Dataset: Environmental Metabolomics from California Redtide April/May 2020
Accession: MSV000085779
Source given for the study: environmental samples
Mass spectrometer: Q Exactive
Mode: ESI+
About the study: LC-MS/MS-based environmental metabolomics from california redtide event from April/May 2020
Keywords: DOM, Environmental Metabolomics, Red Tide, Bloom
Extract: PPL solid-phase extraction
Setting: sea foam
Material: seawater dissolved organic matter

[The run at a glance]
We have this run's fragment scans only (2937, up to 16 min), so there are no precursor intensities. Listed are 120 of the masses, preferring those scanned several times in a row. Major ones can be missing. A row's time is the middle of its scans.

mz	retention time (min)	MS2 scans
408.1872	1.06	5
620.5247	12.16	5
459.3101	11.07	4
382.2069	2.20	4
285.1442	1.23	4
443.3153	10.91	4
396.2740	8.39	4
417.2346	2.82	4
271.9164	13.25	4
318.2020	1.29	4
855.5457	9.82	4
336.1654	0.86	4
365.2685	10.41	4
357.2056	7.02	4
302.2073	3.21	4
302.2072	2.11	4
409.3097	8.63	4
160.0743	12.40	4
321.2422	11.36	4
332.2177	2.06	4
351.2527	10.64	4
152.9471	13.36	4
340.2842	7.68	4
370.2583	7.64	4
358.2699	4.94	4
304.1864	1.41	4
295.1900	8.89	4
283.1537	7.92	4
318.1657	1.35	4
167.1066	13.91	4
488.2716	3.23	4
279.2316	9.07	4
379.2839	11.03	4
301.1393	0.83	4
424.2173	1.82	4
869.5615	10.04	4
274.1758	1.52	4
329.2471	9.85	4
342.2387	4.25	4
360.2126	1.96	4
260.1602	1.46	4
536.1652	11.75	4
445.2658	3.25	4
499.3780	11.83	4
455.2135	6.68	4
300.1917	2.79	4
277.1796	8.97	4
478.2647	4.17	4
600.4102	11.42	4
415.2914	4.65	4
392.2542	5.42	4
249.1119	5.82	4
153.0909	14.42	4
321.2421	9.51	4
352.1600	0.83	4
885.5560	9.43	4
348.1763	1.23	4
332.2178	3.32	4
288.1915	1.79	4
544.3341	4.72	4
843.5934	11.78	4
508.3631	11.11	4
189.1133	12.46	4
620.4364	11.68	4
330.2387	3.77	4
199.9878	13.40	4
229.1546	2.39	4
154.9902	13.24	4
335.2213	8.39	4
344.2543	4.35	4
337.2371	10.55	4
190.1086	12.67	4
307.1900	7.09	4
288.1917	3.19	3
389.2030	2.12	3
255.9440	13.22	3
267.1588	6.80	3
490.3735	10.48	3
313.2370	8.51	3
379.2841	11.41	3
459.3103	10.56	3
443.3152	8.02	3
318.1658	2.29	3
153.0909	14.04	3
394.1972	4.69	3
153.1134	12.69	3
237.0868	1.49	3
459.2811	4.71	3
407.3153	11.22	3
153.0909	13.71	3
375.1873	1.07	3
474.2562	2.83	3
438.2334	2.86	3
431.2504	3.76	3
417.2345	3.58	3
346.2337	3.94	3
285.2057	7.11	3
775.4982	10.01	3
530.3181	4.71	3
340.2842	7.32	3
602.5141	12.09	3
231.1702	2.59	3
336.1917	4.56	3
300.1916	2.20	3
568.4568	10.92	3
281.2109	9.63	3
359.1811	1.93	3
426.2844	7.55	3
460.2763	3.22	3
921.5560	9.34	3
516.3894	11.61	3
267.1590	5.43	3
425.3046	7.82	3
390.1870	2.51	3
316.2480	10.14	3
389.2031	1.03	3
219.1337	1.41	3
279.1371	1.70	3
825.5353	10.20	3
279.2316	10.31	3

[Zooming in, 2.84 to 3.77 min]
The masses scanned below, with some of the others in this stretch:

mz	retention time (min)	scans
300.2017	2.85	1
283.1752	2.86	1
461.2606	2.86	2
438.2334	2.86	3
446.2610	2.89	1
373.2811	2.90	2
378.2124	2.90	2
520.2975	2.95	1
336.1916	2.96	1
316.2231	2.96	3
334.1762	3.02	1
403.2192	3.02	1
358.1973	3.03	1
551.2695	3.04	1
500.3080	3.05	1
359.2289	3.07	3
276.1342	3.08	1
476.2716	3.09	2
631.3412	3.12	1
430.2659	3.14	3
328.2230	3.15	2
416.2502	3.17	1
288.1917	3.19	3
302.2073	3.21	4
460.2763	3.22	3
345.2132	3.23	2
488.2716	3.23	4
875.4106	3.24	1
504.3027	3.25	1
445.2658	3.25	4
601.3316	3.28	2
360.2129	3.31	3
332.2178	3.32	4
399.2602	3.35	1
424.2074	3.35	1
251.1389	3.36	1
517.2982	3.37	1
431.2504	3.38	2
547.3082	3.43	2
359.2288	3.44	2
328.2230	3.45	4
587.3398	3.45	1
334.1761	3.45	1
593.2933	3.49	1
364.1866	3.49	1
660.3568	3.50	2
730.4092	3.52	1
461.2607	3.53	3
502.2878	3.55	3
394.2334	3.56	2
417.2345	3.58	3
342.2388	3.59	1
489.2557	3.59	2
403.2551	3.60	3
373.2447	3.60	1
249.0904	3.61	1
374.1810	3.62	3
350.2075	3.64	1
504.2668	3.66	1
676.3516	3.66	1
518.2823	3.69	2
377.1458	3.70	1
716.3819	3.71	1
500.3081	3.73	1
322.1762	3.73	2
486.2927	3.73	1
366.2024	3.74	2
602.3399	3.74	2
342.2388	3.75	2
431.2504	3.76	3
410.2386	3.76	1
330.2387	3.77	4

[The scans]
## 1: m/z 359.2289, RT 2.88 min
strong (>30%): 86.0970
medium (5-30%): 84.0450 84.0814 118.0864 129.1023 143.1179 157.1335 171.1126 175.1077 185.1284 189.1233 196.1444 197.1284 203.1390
Assigned product ions: 175.1077 C7H15N2O3+, 157.1335 C8H17N2O+, 129.1023 C6H13N2O+, 86.0970 C5H12N+. C16H31N4O5+; most likely C16H30N4O5 as [M+H]+. No structure assigned.

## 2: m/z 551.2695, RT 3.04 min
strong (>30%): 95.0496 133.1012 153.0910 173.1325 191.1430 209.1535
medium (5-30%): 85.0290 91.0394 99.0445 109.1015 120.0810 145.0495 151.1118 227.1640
Precursor ion composition C25H43O13+; no structure assigned.

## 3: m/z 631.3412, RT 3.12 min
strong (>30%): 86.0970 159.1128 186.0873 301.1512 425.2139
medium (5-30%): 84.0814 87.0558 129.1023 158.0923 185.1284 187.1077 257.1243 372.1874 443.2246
By mass alone: 159.1128 C7H15N2O2+, 129.1023 C6H13N2O+, 87.0558 C3H7N2O+, 86.0970 C5H12N+, 84.0814 C5H10N+. Commonly read as 86.0970 (leucine or isoleucine immonium), 84.0814 (lysine or pipecolate immonium), though other structures fit.

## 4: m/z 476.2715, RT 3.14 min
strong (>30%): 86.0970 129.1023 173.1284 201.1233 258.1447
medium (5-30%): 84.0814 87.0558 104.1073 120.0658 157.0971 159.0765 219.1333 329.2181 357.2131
Fragments: 258.1447 C11H20N3O4+, 201.1233 C9H17N2O3+, 173.1284 C8H17N2O2+, 129.1023 C6H13N2O+. C20H38N5O8+; most likely C20H37N5O8 as [M+H]+. No structure assigned. Class: Polypeptides.

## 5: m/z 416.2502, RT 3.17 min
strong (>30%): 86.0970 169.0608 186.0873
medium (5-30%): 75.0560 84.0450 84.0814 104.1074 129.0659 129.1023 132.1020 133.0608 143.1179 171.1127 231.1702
Fragment formulas: 186.0873 C7H12N3O3+, 169.0608 C7H9N2O3+, 86.0970 C5H12N+. C18H34N5O6+; most likely C18H33N5O6 as [M+H]+. No structure assigned.

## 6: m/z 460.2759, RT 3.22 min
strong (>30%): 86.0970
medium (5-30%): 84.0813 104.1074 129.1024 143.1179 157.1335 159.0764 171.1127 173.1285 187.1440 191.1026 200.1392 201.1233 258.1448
Fragments: 191.1026 C7H15N2O4+, 86.0970 C5H12N+. C20H38N5O7+; most likely C20H37N5O7 as [M+H]+. No structure assigned.

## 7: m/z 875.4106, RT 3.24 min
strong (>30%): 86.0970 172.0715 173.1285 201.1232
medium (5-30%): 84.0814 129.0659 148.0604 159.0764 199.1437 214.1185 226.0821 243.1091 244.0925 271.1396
By mass alone: 173.1285 C8H17N2O2+, 172.0715 C6H10N3O3+, 159.0764 C6H11N2O3+, 148.0604 C5H10NO4+, 129.0659 C5H9N2O2+.

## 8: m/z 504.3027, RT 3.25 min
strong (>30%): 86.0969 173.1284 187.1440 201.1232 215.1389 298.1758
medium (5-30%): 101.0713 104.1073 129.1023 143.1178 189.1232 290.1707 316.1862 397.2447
Fragment formulas: 201.1232 C9H17N2O3+, 187.1440 C9H19N2O2+, 173.1284 C8H17N2O2+. C22H42N5O8+; most likely C22H41N5O8 as [M+H]+. No structure assigned.

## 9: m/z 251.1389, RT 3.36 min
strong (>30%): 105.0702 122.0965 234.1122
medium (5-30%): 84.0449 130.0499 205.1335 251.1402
Fragments: 234.1122 C13H16NO3+, 205.1335 C12H17N2O+, 130.0499 C5H8NO3+, 122.0965 C8H12N+, 105.0702 C8H9+, 84.0449 C4H6NO+. C13H19N2O3+; most likely C13H18N2O3 as [M+H]+. No structure assigned.
Structure candidates for C13H18N2O3 [M+H]+, most likely first: 2-amino-5-oxo-5-(2-phenylethylamino)pentanoic acid, NC(CCC(=O)NCCc1ccccc1)C(=O)O (in silico) (23%); other (77%)

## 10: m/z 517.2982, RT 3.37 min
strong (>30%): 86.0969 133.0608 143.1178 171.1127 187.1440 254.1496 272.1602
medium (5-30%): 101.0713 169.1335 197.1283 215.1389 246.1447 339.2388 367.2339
Fragment formulas: 272.1602 C12H22N3O4+, 254.1496 C12H20N3O3+, 187.1440 C9H19N2O2+, 171.1127 C8H15N2O2+, 143.1178 C7H15N2O+, 86.0969 C5H12N+. C22H41N6O8+; most likely C22H40N6O8 as [M+H]+. No structure assigned.

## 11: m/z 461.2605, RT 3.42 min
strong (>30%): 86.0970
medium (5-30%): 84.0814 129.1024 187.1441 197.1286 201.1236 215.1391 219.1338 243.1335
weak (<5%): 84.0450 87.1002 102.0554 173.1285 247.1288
Fragment formulas: 243.1335 C11H19N2O4+, 215.1391 C10H19N2O3+, 187.1441 C9H19N2O2+, 86.0970 C5H12N+. Composition C20H37N4O8+; not identified further.

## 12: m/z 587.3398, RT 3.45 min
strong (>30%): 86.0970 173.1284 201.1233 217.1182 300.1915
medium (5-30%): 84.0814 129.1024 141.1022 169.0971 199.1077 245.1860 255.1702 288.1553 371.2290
Fragments: 217.1182 C9H17N2O4+, 201.1233 C9H17N2O3+, 173.1284 C8H17N2O2+, 86.0970 C5H12N+. C26H47N6O9+; most likely C26H46N6O9 as [M+H]+. No structure assigned.

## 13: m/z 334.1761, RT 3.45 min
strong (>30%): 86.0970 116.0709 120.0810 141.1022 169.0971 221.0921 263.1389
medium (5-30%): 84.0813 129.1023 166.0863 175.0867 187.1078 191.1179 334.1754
Fragments: 263.1389 C14H19N2O3+, 141.1022 C7H13N2O+, 120.0810 C8H10N+, 116.0709 C5H10NO2+. C17H24N3O4+; most likely C17H23N3O4 as [M+H]+. No structure assigned.
Structure candidates for C17H23N3O4 [M+H]+, most likely first: Ala-Phe-Pro, CC(N)C(=O)NC(Cc1ccccc1)C(=O)N1CCCC1C(=O)O (37%); other (63%)

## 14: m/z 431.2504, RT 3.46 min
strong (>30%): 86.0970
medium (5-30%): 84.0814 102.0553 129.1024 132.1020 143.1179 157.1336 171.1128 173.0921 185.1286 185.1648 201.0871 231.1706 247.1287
Assigned ions: 201.0871 C8H13N2O4+, 185.1648 C10H21N2O+, 173.0921 C7H13N2O3+, 157.1336 C8H17N2O+, 143.1179 C7H15N2O+, 86.0970 C5H12N+. C19H35N4O7+; most likely C19H34N4O7 as [M+H]+. No structure assigned.

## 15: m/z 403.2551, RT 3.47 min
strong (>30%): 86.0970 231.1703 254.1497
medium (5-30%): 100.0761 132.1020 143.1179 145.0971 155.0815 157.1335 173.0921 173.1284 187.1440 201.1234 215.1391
Fragment formulas: 254.1497 C12H20N3O3+, 231.1703 C11H23N2O3+, 86.0970 C5H12N+. C18H35N4O6+; most likely C18H34N4O6 as [M+H]+. No structure assigned.

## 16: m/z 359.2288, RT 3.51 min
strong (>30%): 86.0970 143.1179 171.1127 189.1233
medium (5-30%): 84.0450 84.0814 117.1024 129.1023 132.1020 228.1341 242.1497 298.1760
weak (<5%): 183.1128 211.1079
Peaks explained: 171.1127 C8H15N2O2+, 143.1179 C7H15N2O+, 86.0970 C5H12N+. C16H31N4O5+; most likely C16H30N4O5 as [M+H]+. No structure assigned.

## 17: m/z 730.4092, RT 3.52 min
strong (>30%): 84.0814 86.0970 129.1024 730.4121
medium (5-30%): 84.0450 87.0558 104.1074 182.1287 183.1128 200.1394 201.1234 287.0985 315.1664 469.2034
By mass alone: 129.1024 C6H13N2O+, 104.1074 C5H14NO+, 87.0558 C3H7N2O+, 86.0970 C5H12N+, 84.0814 C5H10N+. Commonly read as 86.0970 (leucine or isoleucine immonium), 84.0814 (lysine or pipecolate immonium), though other structures fit.

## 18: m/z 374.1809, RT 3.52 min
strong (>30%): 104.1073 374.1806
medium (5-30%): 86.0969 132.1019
The ion is best explained as C17H28NO8+.

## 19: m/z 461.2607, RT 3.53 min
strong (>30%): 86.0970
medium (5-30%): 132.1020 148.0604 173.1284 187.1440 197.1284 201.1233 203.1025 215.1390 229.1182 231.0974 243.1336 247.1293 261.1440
Peaks explained: 201.1233 C9H17N2O3+, 86.0970 C5H12N+. C20H37N4O8+; most likely C20H36N4O8 as [M+H]+. No structure assigned.

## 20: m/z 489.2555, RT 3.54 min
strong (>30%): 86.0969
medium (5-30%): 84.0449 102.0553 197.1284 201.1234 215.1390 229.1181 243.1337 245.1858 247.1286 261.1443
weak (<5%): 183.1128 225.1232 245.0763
Fragment formulas: 243.1337 C11H19N2O4+, 215.1390 C10H19N2O3+, 86.0969 C5H12N+. Composition C21H37N4O9+; not identified further.

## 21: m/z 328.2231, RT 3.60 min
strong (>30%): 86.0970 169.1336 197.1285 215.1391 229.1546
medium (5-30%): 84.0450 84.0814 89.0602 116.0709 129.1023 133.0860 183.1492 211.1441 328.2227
Fragment formulas: 229.1546 C11H21N2O3+, 169.1336 C9H17N2O+. C16H30N3O4+; most likely C16H29N3O4 as [M+H]+. No structure assigned.

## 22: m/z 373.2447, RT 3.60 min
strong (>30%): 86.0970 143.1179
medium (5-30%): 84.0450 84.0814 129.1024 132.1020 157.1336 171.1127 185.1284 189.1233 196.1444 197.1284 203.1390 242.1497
C17H33N4O5+; most likely C17H32N4O5 as [M+H]+. No structure assigned.

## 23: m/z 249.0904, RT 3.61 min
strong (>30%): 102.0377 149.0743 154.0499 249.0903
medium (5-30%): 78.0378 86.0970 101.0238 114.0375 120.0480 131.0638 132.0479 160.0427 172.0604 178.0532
Assigned product ions: 154.0499 C7H8NO3+, 149.0743 C5H13N2OS+, 102.0377 C4H8NS+, 101.0238 C4H5O3+. Composition C9H17N2O4S+; not identified further.

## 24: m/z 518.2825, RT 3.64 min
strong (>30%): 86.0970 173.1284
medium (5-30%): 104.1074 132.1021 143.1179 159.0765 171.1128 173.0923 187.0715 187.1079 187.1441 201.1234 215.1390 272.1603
Peaks explained: 201.1234 C9H17N2O3+, 187.1441 C9H19N2O2+, 173.1284 C8H17N2O2+, 143.1179 C7H15N2O+, 104.1074 C5H14NO+, 86.0970 C5H12N+. C22H40N5O9+; most likely C22H39N5O9 as [M+H]+. No structure assigned.

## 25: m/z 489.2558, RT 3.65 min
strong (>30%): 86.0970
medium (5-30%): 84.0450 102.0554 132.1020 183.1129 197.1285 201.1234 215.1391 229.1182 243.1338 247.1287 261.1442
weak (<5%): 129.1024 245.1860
Peaks explained: 243.1338 C11H19N2O4+, 229.1182 C10H17N2O4+, 201.1234 C9H17N2O3+, 86.0970 C5H12N+. C21H37N4O9+; most likely C21H36N4O9 as [M+H]+. No structure assigned. Class: Polypeptides.

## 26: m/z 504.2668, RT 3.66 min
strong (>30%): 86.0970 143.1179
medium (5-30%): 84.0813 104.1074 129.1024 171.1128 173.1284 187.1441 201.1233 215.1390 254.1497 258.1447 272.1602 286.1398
Assigned product ions: 201.1233 C9H17N2O3+, 143.1179 C7H15N2O+, 86.0970 C5H12N+. C21H38N5O9+; most likely C21H37N5O9 as [M+H]+. No structure assigned.

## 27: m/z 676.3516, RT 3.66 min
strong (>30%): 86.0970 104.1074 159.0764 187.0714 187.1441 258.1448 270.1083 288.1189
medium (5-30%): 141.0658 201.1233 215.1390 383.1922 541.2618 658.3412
Peaks explained: 270.1083 C11H16N3O5+, 187.0714 C7H11N2O4+, 159.0764 C6H11N2O3+, 86.0970 C5H12N+. C28H50N7O12+; most likely C28H49N7O12 as [M+H]+. No structure assigned.

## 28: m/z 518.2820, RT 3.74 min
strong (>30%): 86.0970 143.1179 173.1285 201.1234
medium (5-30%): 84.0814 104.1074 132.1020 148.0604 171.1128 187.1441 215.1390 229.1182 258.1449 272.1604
Peaks explained: 201.1234 C9H17N2O3+, 173.1285 C8H17N2O2+, 86.0970 C5H12N+. C22H40N5O9+; most likely C22H39N5O9 as [M+H]+. No structure assigned.

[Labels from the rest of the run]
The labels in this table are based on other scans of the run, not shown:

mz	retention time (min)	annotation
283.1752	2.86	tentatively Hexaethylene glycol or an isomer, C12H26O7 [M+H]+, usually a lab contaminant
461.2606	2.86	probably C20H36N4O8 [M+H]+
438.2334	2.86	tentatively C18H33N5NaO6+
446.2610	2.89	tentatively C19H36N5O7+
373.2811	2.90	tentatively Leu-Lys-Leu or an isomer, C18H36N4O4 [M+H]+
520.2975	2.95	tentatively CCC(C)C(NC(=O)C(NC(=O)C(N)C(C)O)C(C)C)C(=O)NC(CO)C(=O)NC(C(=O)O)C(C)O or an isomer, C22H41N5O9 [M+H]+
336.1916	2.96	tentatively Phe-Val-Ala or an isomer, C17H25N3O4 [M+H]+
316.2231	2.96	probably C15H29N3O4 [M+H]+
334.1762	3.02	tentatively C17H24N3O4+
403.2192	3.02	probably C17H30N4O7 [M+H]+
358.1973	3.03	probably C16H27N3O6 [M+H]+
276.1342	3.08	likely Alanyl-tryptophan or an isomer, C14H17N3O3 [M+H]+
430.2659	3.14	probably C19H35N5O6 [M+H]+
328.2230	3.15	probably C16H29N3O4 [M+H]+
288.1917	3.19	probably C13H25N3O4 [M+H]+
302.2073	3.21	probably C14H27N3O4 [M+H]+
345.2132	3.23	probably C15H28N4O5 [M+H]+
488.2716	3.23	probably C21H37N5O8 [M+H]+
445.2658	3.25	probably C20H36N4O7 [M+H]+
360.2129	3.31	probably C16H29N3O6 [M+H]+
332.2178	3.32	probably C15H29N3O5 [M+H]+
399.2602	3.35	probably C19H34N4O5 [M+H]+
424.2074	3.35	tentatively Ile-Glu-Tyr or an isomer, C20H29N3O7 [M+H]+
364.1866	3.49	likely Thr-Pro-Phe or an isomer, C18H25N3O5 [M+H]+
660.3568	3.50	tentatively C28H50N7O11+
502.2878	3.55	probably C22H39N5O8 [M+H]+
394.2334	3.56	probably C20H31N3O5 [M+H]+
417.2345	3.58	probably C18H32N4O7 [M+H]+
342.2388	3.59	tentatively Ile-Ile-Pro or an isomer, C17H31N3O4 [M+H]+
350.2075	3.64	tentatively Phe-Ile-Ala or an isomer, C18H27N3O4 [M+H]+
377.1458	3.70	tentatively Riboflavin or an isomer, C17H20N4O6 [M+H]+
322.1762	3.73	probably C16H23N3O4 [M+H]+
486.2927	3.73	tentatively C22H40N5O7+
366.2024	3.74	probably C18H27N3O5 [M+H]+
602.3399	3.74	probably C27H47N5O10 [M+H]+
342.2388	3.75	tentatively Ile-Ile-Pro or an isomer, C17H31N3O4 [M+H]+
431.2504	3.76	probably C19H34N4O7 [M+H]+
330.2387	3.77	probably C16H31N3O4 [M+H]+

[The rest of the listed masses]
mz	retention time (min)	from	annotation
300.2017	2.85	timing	probably [M+NH4]+ of the molecule that gives 283.1752 (tentatively Hexaethylene glycol or an isomer), usually a lab contaminant
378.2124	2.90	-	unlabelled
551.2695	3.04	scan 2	C25H43O13+
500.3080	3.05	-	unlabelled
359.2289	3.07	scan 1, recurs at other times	probably C16H30N4O5 [M+H]+ (perhaps background, or a peak's tail)
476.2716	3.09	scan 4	probably C20H37N5O8 [M+H]+
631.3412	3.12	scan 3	unlabelled
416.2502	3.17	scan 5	probably C18H33N5O6 [M+H]+
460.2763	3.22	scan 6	probably C20H37N5O7 [M+H]+
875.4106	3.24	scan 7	unlabelled
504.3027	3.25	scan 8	probably C22H41N5O8 [M+H]+
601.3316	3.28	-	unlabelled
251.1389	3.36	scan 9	probably C13H18N2O3 [M+H]+
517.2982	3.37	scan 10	probably C22H40N6O8 [M+H]+
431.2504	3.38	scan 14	probably C19H34N4O7 [M+H]+
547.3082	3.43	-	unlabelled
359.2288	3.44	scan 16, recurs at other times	probably C16H30N4O5 [M+H]+ (perhaps background, or a peak's tail)
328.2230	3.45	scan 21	probably C16H29N3O4 [M+H]+
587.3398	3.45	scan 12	probably C26H46N6O9 [M+H]+
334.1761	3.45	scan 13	probably C17H23N3O4 [M+H]+
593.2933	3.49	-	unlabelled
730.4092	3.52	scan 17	unlabelled
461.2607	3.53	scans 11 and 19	probably C20H36N4O8 [M+H]+
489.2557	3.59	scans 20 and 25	probably C21H36N4O9 [M+H]+
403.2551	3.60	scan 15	probably C18H34N4O6 [M+H]+
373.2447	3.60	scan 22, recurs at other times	probably C17H32N4O5 [M+H]+ (perhaps background, or a peak's tail)
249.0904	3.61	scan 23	C9H17N2O4S+
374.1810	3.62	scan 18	C17H28NO8+
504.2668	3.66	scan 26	probably C21H37N5O9 [M+H]+
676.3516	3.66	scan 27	probably C28H49N7O12 [M+H]+
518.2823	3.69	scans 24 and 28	probably C22H39N5O9 [M+H]+
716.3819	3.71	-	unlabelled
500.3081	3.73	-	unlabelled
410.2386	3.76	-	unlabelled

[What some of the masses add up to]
- At 2.86 min, 2 masses probably come from one molecule, tentatively Hexaethylene glycol or an isomer (C12H26O7), usually a lab contaminant: 283.1752 [M+H]+ and 300.2017 [M+NH4]+.